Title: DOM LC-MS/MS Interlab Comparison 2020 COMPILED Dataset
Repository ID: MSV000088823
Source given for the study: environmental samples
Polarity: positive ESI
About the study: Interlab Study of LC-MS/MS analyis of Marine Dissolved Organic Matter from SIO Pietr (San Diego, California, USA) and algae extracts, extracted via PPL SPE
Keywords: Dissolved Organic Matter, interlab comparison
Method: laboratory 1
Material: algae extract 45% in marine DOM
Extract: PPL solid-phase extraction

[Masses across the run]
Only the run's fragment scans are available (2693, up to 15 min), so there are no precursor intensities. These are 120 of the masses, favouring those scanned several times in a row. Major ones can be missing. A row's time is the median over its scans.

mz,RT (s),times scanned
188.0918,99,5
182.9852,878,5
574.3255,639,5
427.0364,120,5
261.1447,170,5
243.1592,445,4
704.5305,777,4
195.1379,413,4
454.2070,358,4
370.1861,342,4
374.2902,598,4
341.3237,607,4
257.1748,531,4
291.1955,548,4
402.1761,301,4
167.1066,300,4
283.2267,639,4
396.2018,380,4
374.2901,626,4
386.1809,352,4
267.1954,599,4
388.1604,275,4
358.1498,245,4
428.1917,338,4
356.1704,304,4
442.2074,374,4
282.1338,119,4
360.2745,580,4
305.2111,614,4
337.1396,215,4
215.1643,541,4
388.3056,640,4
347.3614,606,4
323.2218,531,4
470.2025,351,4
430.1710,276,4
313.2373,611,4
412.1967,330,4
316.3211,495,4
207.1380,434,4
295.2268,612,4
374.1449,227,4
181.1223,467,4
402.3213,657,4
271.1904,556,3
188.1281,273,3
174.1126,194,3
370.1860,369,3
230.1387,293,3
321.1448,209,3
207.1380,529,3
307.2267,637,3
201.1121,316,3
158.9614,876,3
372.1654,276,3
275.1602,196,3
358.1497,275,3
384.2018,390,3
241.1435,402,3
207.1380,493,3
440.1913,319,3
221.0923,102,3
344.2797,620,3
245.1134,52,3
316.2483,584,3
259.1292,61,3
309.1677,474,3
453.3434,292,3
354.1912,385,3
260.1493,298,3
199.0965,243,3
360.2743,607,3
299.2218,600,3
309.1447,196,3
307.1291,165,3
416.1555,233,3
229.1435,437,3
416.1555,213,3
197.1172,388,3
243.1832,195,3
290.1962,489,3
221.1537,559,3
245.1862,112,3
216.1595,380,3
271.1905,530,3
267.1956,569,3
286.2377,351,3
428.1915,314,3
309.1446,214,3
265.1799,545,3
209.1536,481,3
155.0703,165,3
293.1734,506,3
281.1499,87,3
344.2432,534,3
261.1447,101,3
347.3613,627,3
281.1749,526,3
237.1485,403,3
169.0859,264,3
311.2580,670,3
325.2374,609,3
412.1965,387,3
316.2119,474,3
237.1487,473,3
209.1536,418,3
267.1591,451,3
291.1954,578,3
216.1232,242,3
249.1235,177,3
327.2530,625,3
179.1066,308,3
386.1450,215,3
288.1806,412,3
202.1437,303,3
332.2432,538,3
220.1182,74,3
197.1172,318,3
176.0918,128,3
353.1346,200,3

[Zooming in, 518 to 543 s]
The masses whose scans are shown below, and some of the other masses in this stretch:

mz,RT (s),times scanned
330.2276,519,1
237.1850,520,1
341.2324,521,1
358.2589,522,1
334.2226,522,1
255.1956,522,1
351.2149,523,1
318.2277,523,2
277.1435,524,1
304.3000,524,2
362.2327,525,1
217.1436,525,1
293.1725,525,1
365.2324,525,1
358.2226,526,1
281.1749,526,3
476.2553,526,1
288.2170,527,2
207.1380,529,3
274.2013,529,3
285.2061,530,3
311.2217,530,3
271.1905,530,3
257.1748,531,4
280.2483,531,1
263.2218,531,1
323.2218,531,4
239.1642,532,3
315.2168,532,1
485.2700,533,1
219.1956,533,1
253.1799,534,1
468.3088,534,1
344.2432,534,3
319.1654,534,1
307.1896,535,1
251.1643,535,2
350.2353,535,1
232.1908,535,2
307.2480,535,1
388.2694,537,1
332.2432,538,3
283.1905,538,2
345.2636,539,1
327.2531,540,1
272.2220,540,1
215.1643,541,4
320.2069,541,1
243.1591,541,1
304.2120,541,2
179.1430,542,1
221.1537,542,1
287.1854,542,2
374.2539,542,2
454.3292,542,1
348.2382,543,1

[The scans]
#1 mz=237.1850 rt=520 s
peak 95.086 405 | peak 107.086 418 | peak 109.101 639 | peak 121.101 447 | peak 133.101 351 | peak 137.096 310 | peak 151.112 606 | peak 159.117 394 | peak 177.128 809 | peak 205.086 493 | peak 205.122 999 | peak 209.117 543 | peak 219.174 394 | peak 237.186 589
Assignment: Neutral losses: H2O to 219.174. Fragment formulas: 177.128 C12H17O+, 109.101 C8H13+. Ion C15H25O2+, likely [M+H]+ of C15H24O2; structure open.

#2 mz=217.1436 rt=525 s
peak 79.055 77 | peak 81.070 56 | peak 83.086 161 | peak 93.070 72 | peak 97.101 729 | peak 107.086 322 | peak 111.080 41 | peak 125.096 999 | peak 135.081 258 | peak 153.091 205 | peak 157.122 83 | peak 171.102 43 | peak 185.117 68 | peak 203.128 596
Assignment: Assigned product ions: 203.128 C10H19O4+, 125.096 C8H13O+, 107.086 C8H11+, 97.101 C7H13+. [M+H]+ of C11H20O4, probably Dimethyl azelate, COC(=O)CCCCCCCC(=O)OC.
Candidates for C11H20O4 [M+H]+, with the chance of each:
Dimethyl azelate, COC(=O)CCCCCCCC(=O)OC 71%
10-Methoxy-10-oxodecanoic acid, COC(=O)CCCCCCCCC(=O)O 4%
not listed 25%

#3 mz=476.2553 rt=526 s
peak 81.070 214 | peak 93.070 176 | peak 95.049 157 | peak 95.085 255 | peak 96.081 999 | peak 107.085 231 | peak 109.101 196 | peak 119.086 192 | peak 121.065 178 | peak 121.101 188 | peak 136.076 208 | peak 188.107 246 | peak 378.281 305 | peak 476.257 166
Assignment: Fragments with one fitting formula: 136.076 C8H10NO+, 107.085 C8H11+, 96.081 C6H10N+, 95.085 C7H11+, 81.070 C6H9+.

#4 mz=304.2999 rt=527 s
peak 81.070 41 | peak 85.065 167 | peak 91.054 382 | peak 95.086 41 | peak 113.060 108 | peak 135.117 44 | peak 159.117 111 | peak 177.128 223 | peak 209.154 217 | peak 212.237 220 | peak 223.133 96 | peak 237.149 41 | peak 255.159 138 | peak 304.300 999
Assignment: Fragments: 212.237 C14H30N+, 159.117 C12H15+, 91.054 C7H7+. Ion formula C21H38N+; adduct and structure open.

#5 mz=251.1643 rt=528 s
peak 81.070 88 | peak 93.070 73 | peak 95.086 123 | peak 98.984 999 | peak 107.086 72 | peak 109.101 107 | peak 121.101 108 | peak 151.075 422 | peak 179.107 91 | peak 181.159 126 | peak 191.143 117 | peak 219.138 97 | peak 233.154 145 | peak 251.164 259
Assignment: Neutral losses: H2O to 233.154, C2H4O2 to 191.143. Fragment formulas: 233.154 C15H21O2+, 191.143 C13H19O+, 181.159 C12H21O+, 151.075 C9H11O2+, 109.101 C8H13+, 95.086 C7H11+. Ion C15H23O3+, likely [M+H]+ of C15H22O3; structure open.

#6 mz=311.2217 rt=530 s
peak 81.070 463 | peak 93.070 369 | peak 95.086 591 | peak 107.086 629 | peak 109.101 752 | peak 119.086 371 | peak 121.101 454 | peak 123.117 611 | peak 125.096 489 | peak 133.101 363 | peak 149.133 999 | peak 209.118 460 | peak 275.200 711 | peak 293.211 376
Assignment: Fragments: 275.200 C18H27O2+, 149.133 C11H17+, 123.117 C9H15+, 109.101 C8H13+, 107.086 C8H11+, 95.086 C7H11+. Ion formula C18H31O4+; adduct and structure open.

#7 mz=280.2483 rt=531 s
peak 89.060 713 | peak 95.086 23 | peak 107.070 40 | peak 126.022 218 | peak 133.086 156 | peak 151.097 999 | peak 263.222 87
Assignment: Fragment formulas: 263.222 C14H31O4+, 151.097 C6H15O4+, 107.070 C4H11O3+. Ion C14H34NO4+, likely [M+NH4]+ of C14H30O4; structure open. Likely class: Organooxygen compounds.
Candidates for C14H30O4 [M+NH4]+, with the chance of each:
2-[2-(2-octoxyethoxy)ethoxy]ethanol, CCCCCCCCOCCOCCOCCO 43%
not listed 57%

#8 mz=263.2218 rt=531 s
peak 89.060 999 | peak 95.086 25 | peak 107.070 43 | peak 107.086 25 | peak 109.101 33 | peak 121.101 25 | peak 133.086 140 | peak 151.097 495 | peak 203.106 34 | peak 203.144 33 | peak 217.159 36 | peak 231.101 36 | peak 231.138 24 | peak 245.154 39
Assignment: Appears at about the same time as scan 7, and together they fit one molecule, C14H30O4, as [M+NH4]+ there and [M+H]+ here. Fragments: 151.097 C6H15O4+, 107.070 C4H11O3+. [M+H]+ of C14H30O4; a weak lead is 2-[2-(2-octoxyethoxy)ethoxy]ethanol, CCCCCCCCOCCOCCOCCO or something close to it. Likely class: Organooxygen compounds.
Candidates for C14H30O4 [M+H]+, with the chance of each:
2-[2-(2-octoxyethoxy)ethoxy]ethanol, CCCCCCCCOCCOCCOCCO 20%
not listed 80%

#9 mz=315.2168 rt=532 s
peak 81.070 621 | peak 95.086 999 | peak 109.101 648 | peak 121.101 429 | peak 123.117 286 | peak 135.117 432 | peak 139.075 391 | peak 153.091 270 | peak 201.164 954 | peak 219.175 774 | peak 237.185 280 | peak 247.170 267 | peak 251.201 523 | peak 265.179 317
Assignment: Ion C17H31O5+, likely [M+H]+ of C17H30O5; structure open.

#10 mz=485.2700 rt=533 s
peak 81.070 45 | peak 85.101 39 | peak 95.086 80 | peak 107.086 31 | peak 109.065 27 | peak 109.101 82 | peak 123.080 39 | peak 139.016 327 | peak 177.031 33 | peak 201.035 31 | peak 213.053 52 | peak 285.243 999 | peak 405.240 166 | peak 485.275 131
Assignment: Fragments with one fitting formula: 109.101 C8H13+, 95.086 C7H11+.

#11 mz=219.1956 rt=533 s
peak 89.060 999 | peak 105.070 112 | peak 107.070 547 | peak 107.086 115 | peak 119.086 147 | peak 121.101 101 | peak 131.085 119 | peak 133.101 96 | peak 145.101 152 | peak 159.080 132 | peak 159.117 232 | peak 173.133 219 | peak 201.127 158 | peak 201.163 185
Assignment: Peaks explained: 107.086 C8H11+, 107.070 C4H11O3+. Ion C12H27O3+, likely [M+H]+ of C12H26O3; structure open.

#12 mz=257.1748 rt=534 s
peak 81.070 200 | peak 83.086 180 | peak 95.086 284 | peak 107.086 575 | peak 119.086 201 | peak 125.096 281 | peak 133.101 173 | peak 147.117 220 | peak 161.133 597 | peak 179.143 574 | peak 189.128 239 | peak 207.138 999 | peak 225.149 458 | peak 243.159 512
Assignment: Peaks explained: 207.138 C13H19O2+, 161.133 C12H17+. Ion C14H25O4+, likely [M+H]+ of C14H24O4; structure open.

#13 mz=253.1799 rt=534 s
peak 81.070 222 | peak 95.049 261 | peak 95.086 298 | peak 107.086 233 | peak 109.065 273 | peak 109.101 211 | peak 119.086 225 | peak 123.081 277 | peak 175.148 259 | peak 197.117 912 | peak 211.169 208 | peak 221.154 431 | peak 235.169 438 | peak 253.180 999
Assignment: Fragments: 235.169 C15H23O2+, 221.154 C14H21O2+, 197.117 C11H17O3+, 123.081 C8H11O+, 109.065 C7H9O+, 95.086 C7H11+. Ion formula C15H25O3+; adduct and structure open.

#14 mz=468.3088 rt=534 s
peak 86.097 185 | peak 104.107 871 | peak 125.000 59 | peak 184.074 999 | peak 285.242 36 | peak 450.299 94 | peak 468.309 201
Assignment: Lipid: LPC 14:0 (C22H46NO7P, [M+H]+).

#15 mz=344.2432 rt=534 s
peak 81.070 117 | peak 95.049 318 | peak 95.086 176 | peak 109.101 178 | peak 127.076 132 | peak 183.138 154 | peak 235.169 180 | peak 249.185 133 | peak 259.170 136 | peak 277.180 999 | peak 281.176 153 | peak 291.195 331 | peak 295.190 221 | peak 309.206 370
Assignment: Assigned product ions: 309.206 C18H29O4+, 291.195 C18H27O3+, 277.180 C17H25O3+, 95.049 C6H7O+. Ion formula C18H34NO5+; adduct and structure open.

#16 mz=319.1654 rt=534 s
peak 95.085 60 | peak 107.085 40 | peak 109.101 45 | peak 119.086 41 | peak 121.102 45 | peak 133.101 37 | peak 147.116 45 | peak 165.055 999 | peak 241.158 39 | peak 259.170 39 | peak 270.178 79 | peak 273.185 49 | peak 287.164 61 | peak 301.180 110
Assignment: Assigned product ions: 165.055 C9H9O3+, 109.101 C8H13+, 95.085 C7H11+. Best ion formula, uncertain: C17H23N2O4+.

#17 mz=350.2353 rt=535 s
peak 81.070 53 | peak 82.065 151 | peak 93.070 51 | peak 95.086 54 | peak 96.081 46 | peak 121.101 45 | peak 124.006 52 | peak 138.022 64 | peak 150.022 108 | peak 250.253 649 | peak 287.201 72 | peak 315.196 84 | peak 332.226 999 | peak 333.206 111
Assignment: Neutral losses: H2O to 332.226. Fragment formulas: 332.226 C17H34NO3S+, 250.253 C17H32N+, 150.022 C4H8NO3S+, 82.065 C5H8N+. Ion C17H36NO4S+, likely [M+H]+ of C17H35NO4S; structure open.

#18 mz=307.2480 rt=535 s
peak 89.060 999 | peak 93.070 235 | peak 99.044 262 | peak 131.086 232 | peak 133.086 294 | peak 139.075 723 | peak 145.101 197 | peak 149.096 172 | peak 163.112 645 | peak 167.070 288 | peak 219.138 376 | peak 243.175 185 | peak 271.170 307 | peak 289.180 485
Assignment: Fragments: 163.112 C11H15O+, 139.075 C8H11O2+, 133.086 C6H13O3+, 99.044 C5H7O2+, 93.070 C7H9+, 89.060 C4H9O2+. Ion C16H35O5+, likely [M+H]+ of C16H34O5; structure open.
Candidates for C16H34O5 [M+H]+, with the chance of each:
CCCCCCCCOCCOCCOCCOCCO 14%
not listed 86%

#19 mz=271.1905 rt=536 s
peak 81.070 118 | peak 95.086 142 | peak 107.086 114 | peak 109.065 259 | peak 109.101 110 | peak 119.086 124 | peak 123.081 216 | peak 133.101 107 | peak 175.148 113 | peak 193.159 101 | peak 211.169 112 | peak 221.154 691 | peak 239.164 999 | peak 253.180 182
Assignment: Peaks explained: 239.164 C14H23O3+, 221.154 C14H21O2+, 123.081 C8H11O+, 109.065 C7H9O+. Ion C15H27O4+, likely [M+H]+ of C15H26O4; structure open.

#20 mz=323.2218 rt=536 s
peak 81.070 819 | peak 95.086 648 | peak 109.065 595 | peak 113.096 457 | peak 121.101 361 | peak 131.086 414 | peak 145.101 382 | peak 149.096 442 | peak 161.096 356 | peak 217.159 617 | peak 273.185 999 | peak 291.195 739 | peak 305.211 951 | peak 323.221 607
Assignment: Assigned product ions: 305.211 C19H29O3+, 291.195 C18H27O3+, 273.185 C18H25O2+, 81.070 C6H9+. Ion formula C19H31O4+; adduct and structure open.

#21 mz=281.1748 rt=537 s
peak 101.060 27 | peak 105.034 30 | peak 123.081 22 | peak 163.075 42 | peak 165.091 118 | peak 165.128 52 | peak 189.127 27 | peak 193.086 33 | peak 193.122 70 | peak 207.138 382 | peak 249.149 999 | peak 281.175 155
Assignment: Peaks explained: 249.149 C15H21O3+, 207.138 C13H19O2+. Ion formula C16H25O4+; adduct and structure open.

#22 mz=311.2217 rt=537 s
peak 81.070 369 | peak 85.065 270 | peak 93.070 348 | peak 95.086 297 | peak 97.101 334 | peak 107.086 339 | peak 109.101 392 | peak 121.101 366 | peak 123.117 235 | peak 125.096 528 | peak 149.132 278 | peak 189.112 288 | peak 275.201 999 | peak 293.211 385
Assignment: Peaks explained: 275.201 C18H27O2+, 125.096 C8H13O+, 109.101 C8H13+. Ion formula C18H31O4+; adduct and structure open. Likely class: Fatty Acyls.

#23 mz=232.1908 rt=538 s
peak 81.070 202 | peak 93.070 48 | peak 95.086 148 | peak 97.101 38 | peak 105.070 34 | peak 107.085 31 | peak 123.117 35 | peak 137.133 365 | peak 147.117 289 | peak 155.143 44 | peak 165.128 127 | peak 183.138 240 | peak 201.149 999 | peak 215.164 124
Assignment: Fragments: 201.149 C11H21O3+, 183.138 C11H19O2+, 147.117 C11H15+, 137.133 C10H17+, 95.086 C7H11+, 81.070 C6H9+. Ion formula C12H26NO3+; adduct and structure open. Likely class: Fatty Acyls.

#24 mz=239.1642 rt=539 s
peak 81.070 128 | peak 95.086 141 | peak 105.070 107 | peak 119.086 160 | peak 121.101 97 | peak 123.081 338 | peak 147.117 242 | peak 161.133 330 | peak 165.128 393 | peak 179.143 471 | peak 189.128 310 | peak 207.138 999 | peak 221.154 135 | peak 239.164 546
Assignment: Fragments: 207.138 C13H19O2+, 179.143 C12H19O+, 165.128 C11H17O+, 123.081 C8H11O+. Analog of Methyl jasmonate (CCC=CCC1C(=O)CCC1CC(=O)OC); mass difference +14.0157, +CH2. Likely C14H22O3, observed as [M+H]+. Suggests one more CH2 (methylated form or homolog). Treat the relationship as a lead only.

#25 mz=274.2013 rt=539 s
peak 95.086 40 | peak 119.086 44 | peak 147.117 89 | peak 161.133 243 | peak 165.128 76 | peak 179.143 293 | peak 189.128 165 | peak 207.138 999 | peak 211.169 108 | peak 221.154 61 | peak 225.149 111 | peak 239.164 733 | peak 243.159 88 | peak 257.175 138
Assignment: Appears at about the same time as scan 12, and the two masses fit one molecule, C14H24O4, as [M+H]+ there and [M+NH4]+ here. So this ion is probably C14H28NO4+.

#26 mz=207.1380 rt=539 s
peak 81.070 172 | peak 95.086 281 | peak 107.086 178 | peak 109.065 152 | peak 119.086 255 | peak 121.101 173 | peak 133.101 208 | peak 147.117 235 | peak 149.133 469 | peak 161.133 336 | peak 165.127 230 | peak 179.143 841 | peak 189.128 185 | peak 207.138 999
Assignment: Fragments: 179.143 C12H19O+, 161.133 C12H17+, 149.133 C11H17+. Ion formula C13H19O2+; adduct and structure open.

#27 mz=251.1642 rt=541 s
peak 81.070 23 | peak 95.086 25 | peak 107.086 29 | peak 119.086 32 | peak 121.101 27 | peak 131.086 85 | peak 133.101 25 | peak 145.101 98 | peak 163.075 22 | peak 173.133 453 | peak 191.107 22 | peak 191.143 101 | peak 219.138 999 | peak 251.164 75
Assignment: Assigned ions: 219.138 C14H19O2+, 191.143 C13H19O+, 173.133 C13H17+, 145.101 C11H13+. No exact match. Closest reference: Methyl jasmonate, CCC=CCC1C(=O)CCC1CC(=O)OC ([M+H]+ 225.1485), shifted by +26.0157 (+C2H2). That gives C15H22O3 ([M+H]+). Reads as C2H2 more (two carbons and a double bond). The formula is firmer than the structure.

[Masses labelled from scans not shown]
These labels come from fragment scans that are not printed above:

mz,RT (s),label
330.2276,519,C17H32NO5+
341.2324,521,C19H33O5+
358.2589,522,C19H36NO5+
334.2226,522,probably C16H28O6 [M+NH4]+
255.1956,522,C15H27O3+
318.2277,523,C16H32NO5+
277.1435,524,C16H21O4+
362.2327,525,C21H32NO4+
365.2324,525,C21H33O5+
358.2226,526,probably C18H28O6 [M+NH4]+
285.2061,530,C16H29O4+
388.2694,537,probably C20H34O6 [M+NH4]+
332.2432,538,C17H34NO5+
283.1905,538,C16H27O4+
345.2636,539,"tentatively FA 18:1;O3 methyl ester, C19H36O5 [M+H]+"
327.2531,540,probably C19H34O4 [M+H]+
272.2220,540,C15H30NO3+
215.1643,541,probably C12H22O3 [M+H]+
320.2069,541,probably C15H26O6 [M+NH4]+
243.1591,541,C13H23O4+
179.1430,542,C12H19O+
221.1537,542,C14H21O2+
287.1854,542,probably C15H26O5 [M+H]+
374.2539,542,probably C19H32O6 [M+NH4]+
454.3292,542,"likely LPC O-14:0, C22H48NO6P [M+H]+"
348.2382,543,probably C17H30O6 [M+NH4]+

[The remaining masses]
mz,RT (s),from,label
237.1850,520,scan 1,probably C15H24O2 [M+H]+
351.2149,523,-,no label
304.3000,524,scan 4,probably C21H38N+
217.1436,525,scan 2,"likely Dimethyl azelate, C11H20O4 [M+H]+"
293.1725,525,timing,probably [M+Na]+ of the molecule that gives 271.1905 (C15H26O4)
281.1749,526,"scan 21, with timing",probably [M+H-2H2O]+ of the molecule that gives 334.2226 (C16H28O6)
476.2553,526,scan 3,no label
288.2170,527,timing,probably [M+NH4]+ of the molecule that gives 271.1905 (C15H26O4)
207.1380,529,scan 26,C13H19O2+
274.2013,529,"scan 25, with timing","probably [M+NH4]+ of the molecule that gives 257.1748 (C14H24O4), in a PEG-type series, so probably a contaminant"
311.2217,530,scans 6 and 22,C18H31O4+
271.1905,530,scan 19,probably C15H26O4 [M+H]+
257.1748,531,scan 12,"probably C14H24O4 [M+H]+, in a PEG-type series, so probably a contaminant"
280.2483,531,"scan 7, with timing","probably [M+NH4]+ of the molecule that gives 263.2218 (tentatively 2-[2-(2-octoxyethoxy)ethoxy]ethanol or an isomer), usually a lab contaminant"
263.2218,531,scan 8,"tentatively 2-[2-(2-octoxyethoxy)ethoxy]ethanol or an isomer, C14H30O4 [M+H]+, usually a lab contaminant"
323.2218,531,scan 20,C19H31O4+
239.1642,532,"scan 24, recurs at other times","probably C14H22O3 [M+H]+ (perhaps background, or a peak's tail)"
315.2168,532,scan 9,probably C17H30O5 [M+H]+
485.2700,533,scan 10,no label
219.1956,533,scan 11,probably C12H26O3 [M+H]+
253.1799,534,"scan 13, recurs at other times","C15H25O3+ (perhaps background, or a peak's tail)"
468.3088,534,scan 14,"LPC 14:0, C22H46NO7P [M+H]+"
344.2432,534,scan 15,C18H34NO5+
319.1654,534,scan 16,tentatively C17H23N2O4+
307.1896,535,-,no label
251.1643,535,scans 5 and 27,probably C15H22O3 [M+H]+
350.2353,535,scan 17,probably C17H35NO4S [M+H]+
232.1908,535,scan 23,C12H26NO3+
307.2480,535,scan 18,probably C16H34O5 [M+H]+
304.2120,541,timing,probably [M+NH4]+ of the molecule that gives 287.1854 (C15H26O5)

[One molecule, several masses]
- At 522 s, 2 masses probably come from one molecule, C16H28O6: 334.2226 [M+NH4]+ and 281.1749 [M+H-2H2O]+.
- At 530 s, 3 masses probably come from one molecule, C15H26O4: 271.1905 [M+H]+, 293.1725 [M+Na]+ and 288.2170 [M+NH4]+.
- At 531 s, 2 masses probably come from one molecule, C14H24O4, in a PEG-type series, so probably a contaminant: 257.1748 [M+H]+ and 274.2013 [M+NH4]+.
- At 531 s, 2 masses probably come from one molecule, tentatively 2-[2-(2-octoxyethoxy)ethoxy]ethanol or an isomer (C14H30O4), usually a lab contaminant: 263.2218 [M+H]+ and 280.2483 [M+NH4]+.
- At 542 s, 2 masses probably come from one molecule, C15H26O5: 287.1854 [M+H]+ and 304.2120 [M+NH4]+.